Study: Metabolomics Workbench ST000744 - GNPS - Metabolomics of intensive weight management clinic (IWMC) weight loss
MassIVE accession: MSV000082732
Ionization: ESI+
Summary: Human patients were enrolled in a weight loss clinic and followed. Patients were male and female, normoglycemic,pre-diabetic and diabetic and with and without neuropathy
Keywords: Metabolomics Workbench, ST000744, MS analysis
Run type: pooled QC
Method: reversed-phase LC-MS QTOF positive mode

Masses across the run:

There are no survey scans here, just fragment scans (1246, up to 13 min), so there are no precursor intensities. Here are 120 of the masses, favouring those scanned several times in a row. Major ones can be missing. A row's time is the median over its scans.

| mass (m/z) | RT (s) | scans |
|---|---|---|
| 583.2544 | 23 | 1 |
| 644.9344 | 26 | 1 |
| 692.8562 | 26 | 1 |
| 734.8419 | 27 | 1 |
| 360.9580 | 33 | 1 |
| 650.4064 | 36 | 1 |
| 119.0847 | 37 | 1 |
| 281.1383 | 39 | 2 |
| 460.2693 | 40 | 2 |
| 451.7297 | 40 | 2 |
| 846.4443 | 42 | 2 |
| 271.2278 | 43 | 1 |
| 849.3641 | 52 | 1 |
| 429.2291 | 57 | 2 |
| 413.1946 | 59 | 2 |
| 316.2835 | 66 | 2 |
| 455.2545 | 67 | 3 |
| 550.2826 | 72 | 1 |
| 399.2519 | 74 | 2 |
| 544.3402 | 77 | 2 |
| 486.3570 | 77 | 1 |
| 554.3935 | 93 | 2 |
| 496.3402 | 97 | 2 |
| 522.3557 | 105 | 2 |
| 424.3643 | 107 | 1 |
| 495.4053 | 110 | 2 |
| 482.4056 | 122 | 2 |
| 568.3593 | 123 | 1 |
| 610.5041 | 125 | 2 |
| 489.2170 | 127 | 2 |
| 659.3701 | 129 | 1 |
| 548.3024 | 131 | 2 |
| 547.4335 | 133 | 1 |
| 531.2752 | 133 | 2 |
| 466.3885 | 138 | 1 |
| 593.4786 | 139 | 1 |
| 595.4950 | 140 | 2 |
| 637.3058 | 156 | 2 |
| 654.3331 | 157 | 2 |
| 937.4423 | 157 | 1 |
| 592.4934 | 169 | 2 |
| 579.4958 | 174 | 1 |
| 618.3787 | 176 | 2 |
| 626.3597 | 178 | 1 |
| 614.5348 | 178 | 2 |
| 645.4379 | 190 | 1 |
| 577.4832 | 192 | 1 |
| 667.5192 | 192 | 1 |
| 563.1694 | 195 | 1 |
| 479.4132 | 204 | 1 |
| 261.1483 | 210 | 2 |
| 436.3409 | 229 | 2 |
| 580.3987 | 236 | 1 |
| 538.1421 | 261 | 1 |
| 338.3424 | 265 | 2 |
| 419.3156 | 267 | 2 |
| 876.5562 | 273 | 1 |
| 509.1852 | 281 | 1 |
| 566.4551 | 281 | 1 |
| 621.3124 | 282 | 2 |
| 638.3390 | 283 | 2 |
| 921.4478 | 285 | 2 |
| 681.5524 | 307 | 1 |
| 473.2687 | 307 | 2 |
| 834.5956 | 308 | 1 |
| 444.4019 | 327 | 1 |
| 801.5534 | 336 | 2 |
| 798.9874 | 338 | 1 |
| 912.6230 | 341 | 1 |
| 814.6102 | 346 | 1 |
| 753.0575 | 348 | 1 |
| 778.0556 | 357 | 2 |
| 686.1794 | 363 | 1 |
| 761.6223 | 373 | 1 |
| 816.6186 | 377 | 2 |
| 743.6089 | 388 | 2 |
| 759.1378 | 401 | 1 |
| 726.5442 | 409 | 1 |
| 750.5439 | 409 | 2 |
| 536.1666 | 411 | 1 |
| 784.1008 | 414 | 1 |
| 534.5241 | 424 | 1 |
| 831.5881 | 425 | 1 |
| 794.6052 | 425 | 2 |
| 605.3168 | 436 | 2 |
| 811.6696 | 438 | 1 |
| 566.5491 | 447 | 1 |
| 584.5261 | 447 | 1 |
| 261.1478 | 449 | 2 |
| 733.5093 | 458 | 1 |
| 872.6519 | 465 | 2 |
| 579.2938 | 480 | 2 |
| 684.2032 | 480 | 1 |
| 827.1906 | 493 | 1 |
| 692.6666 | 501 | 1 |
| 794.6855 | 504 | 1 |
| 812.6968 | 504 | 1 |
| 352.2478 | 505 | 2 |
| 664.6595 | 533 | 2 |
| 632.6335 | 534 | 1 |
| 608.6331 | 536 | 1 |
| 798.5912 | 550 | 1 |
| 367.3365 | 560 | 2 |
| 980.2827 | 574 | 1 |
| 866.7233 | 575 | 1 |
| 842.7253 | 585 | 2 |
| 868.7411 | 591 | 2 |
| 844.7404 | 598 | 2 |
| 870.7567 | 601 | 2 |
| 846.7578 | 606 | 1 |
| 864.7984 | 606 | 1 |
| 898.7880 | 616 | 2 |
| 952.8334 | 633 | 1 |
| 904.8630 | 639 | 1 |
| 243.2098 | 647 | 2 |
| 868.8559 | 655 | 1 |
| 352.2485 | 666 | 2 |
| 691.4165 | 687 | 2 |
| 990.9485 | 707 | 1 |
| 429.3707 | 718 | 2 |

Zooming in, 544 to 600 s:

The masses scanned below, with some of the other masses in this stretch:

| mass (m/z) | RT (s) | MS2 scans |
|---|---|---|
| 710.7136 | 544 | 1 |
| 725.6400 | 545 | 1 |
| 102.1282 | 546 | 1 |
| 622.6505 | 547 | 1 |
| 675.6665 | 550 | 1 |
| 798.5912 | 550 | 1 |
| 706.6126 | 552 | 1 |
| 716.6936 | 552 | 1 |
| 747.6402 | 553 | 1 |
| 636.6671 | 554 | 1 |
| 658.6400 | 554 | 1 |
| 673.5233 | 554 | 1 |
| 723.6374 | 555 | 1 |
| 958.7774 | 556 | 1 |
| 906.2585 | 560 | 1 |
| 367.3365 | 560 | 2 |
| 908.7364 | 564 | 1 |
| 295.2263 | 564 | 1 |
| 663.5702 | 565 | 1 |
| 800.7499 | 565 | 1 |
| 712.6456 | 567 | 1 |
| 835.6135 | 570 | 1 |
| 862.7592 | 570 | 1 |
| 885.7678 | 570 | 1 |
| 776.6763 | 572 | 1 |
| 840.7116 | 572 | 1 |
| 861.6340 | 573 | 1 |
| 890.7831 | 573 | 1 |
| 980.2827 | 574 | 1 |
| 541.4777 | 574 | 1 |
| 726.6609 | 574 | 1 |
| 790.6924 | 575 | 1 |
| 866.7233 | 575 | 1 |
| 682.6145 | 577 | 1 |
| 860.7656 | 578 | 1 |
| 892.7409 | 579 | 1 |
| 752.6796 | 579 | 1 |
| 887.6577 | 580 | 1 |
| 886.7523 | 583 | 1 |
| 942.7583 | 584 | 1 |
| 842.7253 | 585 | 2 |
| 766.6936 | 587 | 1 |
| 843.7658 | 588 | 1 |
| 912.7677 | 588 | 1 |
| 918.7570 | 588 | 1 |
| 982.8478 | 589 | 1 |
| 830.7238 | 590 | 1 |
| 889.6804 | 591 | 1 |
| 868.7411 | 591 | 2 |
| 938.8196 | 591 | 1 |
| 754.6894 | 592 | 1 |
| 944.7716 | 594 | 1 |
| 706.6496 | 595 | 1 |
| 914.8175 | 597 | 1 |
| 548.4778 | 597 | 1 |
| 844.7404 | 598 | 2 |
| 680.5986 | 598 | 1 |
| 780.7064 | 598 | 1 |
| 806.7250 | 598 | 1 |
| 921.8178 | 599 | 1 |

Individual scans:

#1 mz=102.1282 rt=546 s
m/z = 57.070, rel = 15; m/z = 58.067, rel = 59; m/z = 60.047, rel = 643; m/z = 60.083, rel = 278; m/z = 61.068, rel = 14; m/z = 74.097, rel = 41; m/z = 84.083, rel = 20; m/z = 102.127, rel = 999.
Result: Best ion formula, uncertain: C6H16N+.

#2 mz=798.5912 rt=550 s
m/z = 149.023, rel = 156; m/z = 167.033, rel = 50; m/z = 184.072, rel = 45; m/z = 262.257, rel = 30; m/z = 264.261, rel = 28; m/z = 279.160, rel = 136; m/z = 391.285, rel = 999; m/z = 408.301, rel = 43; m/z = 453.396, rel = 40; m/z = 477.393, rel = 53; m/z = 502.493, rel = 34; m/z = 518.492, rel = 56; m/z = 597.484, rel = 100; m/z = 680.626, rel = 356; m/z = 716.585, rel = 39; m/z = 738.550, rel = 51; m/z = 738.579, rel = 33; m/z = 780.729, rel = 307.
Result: Best ion formula, uncertain: C48H80NO8+. This ion alone may not settle the call.
Peak assignments: 149.023: C8H5O3+ | 167.033: C8H7O4+ | 279.160: C16H23O4+ | 391.285: C24H39O4+ | 477.393: C30H53O4+ | 518.492: C34H64NO2+ | 597.484: C39H65O4+

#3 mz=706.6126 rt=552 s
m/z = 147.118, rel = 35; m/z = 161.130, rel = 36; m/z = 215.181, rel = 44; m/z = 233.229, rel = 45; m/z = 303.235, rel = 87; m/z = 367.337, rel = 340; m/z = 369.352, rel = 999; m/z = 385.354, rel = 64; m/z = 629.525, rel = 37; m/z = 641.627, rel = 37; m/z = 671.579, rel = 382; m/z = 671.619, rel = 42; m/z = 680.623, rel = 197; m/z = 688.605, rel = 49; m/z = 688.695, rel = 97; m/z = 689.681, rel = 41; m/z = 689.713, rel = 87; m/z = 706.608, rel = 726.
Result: Probably CE 20:4;O, C47H76O3, as [M+NH4]+. A better scan would help confirm this.
Peak assignments: 367.337: C27H43+ | 369.352: C27H45+ | 706.608: C47H80NO3+ precursor

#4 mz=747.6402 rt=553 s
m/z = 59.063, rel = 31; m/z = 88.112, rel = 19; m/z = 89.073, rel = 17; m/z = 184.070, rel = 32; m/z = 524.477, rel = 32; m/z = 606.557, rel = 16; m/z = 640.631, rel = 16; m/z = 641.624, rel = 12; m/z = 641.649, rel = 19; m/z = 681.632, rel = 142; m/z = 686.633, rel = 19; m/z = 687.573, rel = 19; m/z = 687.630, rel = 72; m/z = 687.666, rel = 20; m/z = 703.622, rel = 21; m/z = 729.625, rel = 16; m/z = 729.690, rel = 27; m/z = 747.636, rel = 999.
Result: Best ion formula, uncertain: C49H83N2O3+. This ion alone may not settle the call.

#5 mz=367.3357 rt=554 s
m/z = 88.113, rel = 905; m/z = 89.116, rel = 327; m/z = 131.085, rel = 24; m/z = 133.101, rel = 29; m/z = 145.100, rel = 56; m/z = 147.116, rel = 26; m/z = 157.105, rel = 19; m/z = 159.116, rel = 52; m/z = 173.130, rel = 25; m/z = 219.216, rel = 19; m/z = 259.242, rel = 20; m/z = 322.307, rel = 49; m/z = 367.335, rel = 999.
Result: Fragments with one fitting formula: 159.116 C12H15+, 145.100 C11H13+.

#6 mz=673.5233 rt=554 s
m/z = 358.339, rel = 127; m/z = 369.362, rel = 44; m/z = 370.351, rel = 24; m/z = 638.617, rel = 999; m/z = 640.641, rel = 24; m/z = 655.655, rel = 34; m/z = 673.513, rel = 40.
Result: Likely inorganic or metal-containing ion. A better scan would help confirm this.

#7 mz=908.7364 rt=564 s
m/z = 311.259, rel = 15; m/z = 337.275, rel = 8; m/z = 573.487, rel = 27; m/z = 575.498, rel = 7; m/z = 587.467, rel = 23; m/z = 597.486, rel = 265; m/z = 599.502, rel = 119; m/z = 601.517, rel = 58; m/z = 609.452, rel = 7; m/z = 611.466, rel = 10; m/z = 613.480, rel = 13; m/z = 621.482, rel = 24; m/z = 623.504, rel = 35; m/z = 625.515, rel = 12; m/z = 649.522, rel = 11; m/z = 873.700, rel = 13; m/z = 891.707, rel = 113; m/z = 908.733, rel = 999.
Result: Ion C57H98NO7+, likely [M+NH4]+ of C57H94O7; structure open. Class: Glycerolipids.
Peak assignments: 311.259: C19H35O3+ | 573.487: C37H65O4+ | 587.467: C37H63O5+ | 597.486: C39H65O4+ | 599.502: C39H67O4+ | 601.517: C39H69O4+ | 613.480: C39H65O5+ | 621.482: C41H65O4+ | 623.504: C41H67O4+ | 625.515: C41H69O4+ | 891.707: C57H95O7+ (NH3 lost) | 908.733: C57H98NO7+ precursor

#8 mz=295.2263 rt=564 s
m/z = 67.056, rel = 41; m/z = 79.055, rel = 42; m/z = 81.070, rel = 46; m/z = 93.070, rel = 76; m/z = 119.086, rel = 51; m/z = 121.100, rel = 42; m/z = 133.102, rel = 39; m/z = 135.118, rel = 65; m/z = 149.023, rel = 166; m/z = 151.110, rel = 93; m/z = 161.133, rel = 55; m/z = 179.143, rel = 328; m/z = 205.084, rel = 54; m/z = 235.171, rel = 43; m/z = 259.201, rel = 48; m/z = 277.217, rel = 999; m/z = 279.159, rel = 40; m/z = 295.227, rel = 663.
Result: Tentatively the lipid FA 18:3;O (C18H30O3, [M+H]+).
Peak assignments: 81.070: C6H9+ | 93.070: C7H9+ | 119.086: C9H11+ | 179.143: C12H19O+ | 277.217: C18H29O2+ (H2O lost) | 295.227: C18H31O3+ precursor

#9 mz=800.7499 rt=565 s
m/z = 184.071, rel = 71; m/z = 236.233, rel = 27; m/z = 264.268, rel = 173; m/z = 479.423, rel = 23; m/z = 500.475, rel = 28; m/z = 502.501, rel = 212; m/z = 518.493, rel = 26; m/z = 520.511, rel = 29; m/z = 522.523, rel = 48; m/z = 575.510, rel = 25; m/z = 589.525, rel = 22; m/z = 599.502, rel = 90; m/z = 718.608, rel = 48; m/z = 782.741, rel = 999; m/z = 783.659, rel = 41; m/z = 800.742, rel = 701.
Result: Ion C52H98NO4+, likely [M+H]+ of C52H97NO4; structure open. A better scan would help confirm this.
Peak assignments: 264.268: C18H34N+ | 522.523: C34H68NO2+ | 782.741: C52H96NO3+ (H2O lost) | 800.742: C52H98NO4+ precursor
Possible structures for C52H97NO4 [M+H]+ (probability): CCCCCC=CCC=CCCCCCCCC(=O)OCC(NC(=O)CCCCCCCCCCCCCCC)C(O)C=CCCCCCCCCCCCCC (in silico), p=0.14 | other, p=0.86

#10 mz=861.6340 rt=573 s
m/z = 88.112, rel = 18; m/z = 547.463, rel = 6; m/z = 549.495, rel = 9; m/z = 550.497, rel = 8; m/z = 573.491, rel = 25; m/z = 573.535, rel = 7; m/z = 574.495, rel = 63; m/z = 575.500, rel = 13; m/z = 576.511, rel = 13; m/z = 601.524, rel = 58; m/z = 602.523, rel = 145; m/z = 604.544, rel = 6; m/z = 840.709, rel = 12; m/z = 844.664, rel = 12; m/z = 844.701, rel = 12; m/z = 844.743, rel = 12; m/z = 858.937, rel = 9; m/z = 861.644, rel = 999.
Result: Best ion formula, uncertain: C53H90KO6+.
Peak assignments: 547.463: C37H64K+ | 574.495: C37H66O4+• | 602.523: C39H70O4+• | 861.644: C53H90KO6+ precursor

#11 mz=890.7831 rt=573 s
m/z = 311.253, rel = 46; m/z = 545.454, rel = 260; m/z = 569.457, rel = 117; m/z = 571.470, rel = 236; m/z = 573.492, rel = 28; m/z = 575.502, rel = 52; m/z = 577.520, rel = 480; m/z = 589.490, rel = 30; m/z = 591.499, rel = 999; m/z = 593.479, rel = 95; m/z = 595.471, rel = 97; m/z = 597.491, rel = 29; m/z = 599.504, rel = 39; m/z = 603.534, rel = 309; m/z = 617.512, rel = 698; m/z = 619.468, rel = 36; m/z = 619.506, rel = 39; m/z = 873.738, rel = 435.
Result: Composition C55H104NO7+; not identified further. Class: Glycerolipids.
Peak assignments: 545.454: C35H61O4+ | 575.502: C37H67O4+ | 577.520: C37H69O4+ | 591.499: C37H67O5+ | 593.479: C36H65O6+ | 603.534: C39H71O4+ | 617.512: C39H69O5+

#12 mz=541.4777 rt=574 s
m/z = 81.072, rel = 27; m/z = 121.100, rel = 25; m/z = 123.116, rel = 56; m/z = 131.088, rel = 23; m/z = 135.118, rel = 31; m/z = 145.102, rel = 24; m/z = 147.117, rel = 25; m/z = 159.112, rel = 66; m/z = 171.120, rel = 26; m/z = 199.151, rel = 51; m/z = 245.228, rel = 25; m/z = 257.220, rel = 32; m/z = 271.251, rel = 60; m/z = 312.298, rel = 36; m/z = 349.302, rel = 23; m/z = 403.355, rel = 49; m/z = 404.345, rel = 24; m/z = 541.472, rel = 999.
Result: Best ion formula, uncertain: C40H61+.

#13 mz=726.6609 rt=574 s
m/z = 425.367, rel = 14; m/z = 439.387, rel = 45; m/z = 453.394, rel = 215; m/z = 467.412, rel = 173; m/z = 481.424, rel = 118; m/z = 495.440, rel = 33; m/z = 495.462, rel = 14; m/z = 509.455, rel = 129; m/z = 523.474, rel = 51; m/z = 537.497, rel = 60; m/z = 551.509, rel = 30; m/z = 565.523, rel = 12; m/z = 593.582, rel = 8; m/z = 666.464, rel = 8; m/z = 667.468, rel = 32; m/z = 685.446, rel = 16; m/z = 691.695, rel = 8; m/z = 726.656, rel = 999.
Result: [M+NH4]+ of TG 41:0, C44H84O6 (rule-based lipid annotation).
Peak assignments: 453.394: C28H53O4+ | 481.424: C30H57O4+ | 495.440: C31H59O4+ | 509.455: C32H61O4+ | 726.656: C44H88NO6+ precursor

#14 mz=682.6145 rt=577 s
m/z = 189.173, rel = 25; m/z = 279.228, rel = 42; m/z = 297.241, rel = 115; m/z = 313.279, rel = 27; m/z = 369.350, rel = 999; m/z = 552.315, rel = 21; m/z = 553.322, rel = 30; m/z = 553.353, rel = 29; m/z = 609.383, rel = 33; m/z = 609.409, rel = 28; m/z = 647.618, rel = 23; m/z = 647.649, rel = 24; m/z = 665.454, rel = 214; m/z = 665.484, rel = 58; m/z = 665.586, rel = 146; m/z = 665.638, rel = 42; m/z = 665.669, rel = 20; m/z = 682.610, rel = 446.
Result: Lipid CE 18:2;O (C45H76O3, [M+NH4]+); chains and positions are not fixed. A better scan would help confirm this.
Peak assignments: 297.241: C18H33O3+ | 369.350: C27H45+ | 665.586: C45H77O3+ (NH3 lost) | 682.610: C45H80NO3+ precursor

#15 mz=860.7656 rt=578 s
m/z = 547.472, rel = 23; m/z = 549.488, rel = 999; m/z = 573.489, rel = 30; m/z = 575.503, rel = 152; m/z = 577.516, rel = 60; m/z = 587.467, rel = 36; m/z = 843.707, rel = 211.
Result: Ion C54H102NO6+, likely [M+NH4]+ of C54H98O6; structure open. Class: Glycerolipids. A better scan would help confirm this.
Peak assignments: 549.488: C35H65O4+ | 575.503: C37H67O4+ | 577.516: C37H69O4+

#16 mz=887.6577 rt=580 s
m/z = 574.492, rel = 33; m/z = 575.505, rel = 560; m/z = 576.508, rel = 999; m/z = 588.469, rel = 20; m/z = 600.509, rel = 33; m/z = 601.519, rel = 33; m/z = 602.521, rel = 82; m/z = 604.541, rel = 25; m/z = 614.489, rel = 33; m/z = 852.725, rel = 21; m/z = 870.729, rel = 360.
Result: Best ion formula, uncertain: C55H92KO6+.
Peak assignments: 575.505: C37H67O4+ | 576.508: C37H68O4+•

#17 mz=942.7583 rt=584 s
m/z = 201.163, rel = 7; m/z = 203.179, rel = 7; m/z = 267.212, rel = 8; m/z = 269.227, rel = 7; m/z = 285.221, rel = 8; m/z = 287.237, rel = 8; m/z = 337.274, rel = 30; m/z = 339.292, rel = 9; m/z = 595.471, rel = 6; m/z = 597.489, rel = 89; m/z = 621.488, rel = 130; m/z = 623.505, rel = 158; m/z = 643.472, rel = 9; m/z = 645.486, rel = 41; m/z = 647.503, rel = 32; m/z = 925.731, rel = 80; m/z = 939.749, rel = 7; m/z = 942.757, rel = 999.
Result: Composition C61H100NO6+; not identified further.
Peak assignments: 201.163: C15H21+ | 203.179: C15H23+ | 269.227: C20H29+ | 285.221: C20H29O+ | 287.237: C20H31O+ | 337.274: C21H37O3+ | 621.488: C41H65O4+ | 643.472: C43H63O4+ | 645.486: C43H65O4+ | 647.503: C43H67O4+ | 942.757: C61H100NO6+ precursor

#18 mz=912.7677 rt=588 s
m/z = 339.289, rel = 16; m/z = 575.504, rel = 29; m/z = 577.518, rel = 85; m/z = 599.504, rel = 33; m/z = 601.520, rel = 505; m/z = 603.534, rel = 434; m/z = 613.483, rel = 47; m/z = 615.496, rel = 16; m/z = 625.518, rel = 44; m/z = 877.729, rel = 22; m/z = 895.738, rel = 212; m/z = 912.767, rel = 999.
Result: Best ion formula, uncertain: C57H102NO7+.
Peak assignments: 577.518: C37H69O4+ | 599.504: C39H67O4+ | 601.520: C39H69O4+ | 603.534: C39H71O4+ | 613.483: C39H65O5+ | 625.518: C41H69O4+ | 877.729: C57H97O6+ (H2O + NH3 lost) | 895.738: C57H99O7+ (NH3 lost) | 912.767: C57H102NO7+ precursor

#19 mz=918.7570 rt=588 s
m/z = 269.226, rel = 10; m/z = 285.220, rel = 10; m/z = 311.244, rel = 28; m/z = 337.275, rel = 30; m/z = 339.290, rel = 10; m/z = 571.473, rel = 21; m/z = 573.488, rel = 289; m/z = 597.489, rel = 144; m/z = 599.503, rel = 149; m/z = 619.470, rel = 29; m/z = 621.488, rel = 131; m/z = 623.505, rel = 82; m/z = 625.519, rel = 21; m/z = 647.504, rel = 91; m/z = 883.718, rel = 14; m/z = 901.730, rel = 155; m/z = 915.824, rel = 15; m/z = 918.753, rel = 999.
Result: Composition C59H100NO6+; not identified further.
Peak assignments: 337.275: C21H37O3+ | 573.488: C37H65O4+ | 599.503: C39H67O4+ | 619.470: C41H63O4+ | 621.488: C41H65O4+ | 623.505: C41H67O4+ | 625.519: C41H69O4+ | 647.504: C43H67O4+ | 883.718: C59H95O5+ (H2O + NH3 lost) | 901.730: C59H97O6+ (NH3 lost) | 918.753: C59H100NO6+ precursor

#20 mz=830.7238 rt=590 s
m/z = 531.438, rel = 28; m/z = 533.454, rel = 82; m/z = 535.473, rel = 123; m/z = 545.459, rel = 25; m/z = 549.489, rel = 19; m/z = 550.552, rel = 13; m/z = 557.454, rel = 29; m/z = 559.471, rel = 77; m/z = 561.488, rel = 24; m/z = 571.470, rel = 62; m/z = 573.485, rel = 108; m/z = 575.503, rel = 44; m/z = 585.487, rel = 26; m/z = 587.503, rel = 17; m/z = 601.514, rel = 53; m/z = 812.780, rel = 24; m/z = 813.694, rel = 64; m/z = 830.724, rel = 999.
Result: Level 3: TG 49:4 | C52H92O6 | [M+NH4]+.
Peak assignments: 531.438: C34H59O4+ | 533.454: C34H61O4+ | 535.473: C34H63O4+ | 549.489: C35H65O4+ | 550.552: C36H72NO2+ | 557.454: C36H61O4+ | 559.471: C36H63O4+ | 561.488: C36H65O4+ | 571.470: C37H63O4+ | 573.485: C37H65O4+ | 575.503: C37H67O4+ | 585.487: C38H65O4+ | 587.503: C38H67O4+ | 601.514: C39H69O4+ | 813.694: C52H93O6+ (NH3 lost) | 830.724: C52H96NO6+ precursor

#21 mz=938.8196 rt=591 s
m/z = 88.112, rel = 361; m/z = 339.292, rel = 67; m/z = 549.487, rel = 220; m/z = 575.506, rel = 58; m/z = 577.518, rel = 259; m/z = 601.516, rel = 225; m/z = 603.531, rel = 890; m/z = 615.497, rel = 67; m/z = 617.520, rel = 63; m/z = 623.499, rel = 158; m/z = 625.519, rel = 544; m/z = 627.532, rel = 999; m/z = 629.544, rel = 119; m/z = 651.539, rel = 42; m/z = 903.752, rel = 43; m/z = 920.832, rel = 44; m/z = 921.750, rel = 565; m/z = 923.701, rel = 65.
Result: Composition C60H108NO6+; not identified further.
Peak assignments: 549.487: C35H65O4+ | 577.518: C37H69O4+ | 601.516: C39H69O4+ | 603.531: C39H71O4+ | 615.497: C39H67O5+ | 623.499: C41H67O4+ | 625.519: C41H69O4+ | 627.532: C41H71O4+

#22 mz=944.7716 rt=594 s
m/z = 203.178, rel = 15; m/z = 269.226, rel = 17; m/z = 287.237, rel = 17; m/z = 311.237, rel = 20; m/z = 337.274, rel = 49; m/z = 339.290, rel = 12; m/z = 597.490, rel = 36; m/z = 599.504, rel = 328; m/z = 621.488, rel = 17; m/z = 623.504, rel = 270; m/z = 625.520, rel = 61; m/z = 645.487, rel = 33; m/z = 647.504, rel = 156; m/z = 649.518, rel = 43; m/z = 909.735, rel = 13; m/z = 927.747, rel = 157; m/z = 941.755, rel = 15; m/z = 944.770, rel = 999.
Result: Composition C61H102NO6+; not identified further.
Peak assignments: 203.178: C15H23+ | 269.226: C20H29+ | 287.237: C20H31O+ | 311.237: C22H31O+ | 337.274: C21H37O3+ | 597.490: C42H63NO+• | 621.488: C41H65O4+ | 623.504: C41H67O4+ | 625.520: C41H69O4+ | 645.487: C43H65O4+ | 647.504: C43H67O4+ | 649.518: C43H69O4+ | 944.770: C61H102NO6+ precursor

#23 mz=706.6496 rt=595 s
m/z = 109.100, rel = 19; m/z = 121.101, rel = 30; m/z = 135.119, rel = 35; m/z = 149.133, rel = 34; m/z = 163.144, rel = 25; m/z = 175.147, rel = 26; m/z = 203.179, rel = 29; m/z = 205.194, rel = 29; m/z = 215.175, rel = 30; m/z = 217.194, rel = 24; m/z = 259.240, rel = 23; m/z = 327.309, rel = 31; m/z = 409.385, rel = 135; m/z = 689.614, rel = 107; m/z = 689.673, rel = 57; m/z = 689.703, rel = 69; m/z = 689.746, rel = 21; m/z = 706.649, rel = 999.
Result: Best ion formula, uncertain: C48H84NO2+.

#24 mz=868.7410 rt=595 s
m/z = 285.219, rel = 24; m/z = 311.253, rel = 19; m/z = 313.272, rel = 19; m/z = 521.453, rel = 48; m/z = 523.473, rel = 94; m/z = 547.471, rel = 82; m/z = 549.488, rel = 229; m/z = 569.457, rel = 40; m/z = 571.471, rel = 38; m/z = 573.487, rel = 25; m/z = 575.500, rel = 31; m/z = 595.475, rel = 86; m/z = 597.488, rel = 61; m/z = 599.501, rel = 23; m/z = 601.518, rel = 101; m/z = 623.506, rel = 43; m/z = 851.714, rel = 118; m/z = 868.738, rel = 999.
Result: Composition C55H98NO6+; not identified further. Class: Glycerolipids.
Peak assignments: 285.219: C20H29O+ | 313.272: C19H37O3+ | 521.453: C33H61O4+ | 547.471: C35H63O4+ | 549.488: C35H65O4+ | 569.457: C37H61O4+ | 571.471: C37H63O4+ | 573.487: C37H65O4+ | 575.500: C37H67O4+ | 597.488: C39H65O4+ | 599.501: C39H67O4+ | 601.518: C39H69O4+ | 851.714: C55H95O6+ (NH3 lost) | 868.738: C55H98NO6+ precursor

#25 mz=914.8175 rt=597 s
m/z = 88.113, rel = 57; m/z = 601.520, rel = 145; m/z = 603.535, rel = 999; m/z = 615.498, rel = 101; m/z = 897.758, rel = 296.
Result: Ion C58H108NO6+, likely [M+NH4]+ of C58H104O6; structure open.
Peak assignments: 601.520: C39H69O4+ | 603.535: C39H71O4+ | 615.498: C39H67O5+

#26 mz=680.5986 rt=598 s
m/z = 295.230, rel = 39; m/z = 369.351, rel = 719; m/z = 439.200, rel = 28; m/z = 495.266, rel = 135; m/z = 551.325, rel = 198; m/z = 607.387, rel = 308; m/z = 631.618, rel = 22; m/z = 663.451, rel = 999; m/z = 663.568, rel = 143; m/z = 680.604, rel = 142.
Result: Best ion formula, uncertain: C45H78NO3+. This ion alone may not settle the call. Some main peaks are unassigned, so the spectrum may be mixed.

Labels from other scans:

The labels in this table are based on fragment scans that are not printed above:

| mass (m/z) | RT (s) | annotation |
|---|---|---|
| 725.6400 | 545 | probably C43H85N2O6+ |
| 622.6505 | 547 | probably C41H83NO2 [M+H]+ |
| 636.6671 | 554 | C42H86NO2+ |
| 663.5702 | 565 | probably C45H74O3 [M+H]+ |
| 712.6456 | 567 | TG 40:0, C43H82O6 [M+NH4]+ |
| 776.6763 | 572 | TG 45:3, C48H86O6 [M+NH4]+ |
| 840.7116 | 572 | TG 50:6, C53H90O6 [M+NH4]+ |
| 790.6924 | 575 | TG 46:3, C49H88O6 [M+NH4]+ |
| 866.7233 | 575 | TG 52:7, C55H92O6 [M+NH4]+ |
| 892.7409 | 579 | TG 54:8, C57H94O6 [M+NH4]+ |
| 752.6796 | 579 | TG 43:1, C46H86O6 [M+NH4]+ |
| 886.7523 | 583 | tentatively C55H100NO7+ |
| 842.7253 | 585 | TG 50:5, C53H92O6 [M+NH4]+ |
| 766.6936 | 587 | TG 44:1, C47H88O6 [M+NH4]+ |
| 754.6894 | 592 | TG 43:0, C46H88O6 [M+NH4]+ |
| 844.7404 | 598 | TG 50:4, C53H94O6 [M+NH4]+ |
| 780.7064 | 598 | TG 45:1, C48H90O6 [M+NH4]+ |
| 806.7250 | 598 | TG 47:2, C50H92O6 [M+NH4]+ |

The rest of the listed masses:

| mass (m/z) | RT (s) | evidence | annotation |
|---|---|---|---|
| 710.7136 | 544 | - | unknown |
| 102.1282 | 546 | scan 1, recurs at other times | tentatively C6H16N+ (perhaps background, or a peak's tail) |
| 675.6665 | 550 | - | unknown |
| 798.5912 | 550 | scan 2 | tentatively C48H80NO8+ |
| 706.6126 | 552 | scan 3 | likely CE 20:4;O, C47H76O3 [M+NH4]+ |
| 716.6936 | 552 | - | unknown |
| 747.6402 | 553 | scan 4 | tentatively C49H83N2O3+ |
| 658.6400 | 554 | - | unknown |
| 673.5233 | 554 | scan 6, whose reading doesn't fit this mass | unknown |
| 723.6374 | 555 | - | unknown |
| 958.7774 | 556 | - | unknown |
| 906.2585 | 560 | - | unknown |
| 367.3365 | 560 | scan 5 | unknown |
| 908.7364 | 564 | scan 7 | probably C57H94O7 [M+NH4]+ |
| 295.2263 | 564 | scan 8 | tentatively FA 18:3;O, C18H30O3 [M+H]+ |
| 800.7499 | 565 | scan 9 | probably C52H97NO4 [M+H]+ |
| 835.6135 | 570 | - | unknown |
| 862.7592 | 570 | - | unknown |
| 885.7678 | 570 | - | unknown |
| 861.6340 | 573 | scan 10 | tentatively C53H90KO6+ |
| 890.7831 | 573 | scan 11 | C55H104NO7+ |
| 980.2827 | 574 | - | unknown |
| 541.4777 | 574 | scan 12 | tentatively C40H61+ |
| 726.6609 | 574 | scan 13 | TG 41:0, C44H84O6 [M+NH4]+ |
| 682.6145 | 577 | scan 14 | likely CE 18:2;O, C45H76O3 [M+NH4]+ |
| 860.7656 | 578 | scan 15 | probably C54H98O6 [M+NH4]+ |
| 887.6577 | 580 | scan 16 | tentatively C55H92KO6+ |
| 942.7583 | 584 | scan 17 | C61H100NO6+ |
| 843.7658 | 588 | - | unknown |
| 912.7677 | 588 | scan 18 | tentatively C57H102NO7+ |
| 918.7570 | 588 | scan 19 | C59H100NO6+ |
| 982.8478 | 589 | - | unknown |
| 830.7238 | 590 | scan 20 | TG 49:4, C52H92O6 [M+NH4]+ |
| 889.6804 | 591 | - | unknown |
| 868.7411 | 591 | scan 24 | C55H98NO6+ |
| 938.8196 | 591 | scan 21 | C60H108NO6+ |
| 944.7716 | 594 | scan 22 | C61H102NO6+ |
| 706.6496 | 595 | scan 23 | tentatively C48H84NO2+ |
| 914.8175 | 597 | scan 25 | probably C58H104O6 [M+NH4]+ |
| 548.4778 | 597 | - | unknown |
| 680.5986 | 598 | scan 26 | tentatively C45H78NO3+ (the spectrum may be mixed) |
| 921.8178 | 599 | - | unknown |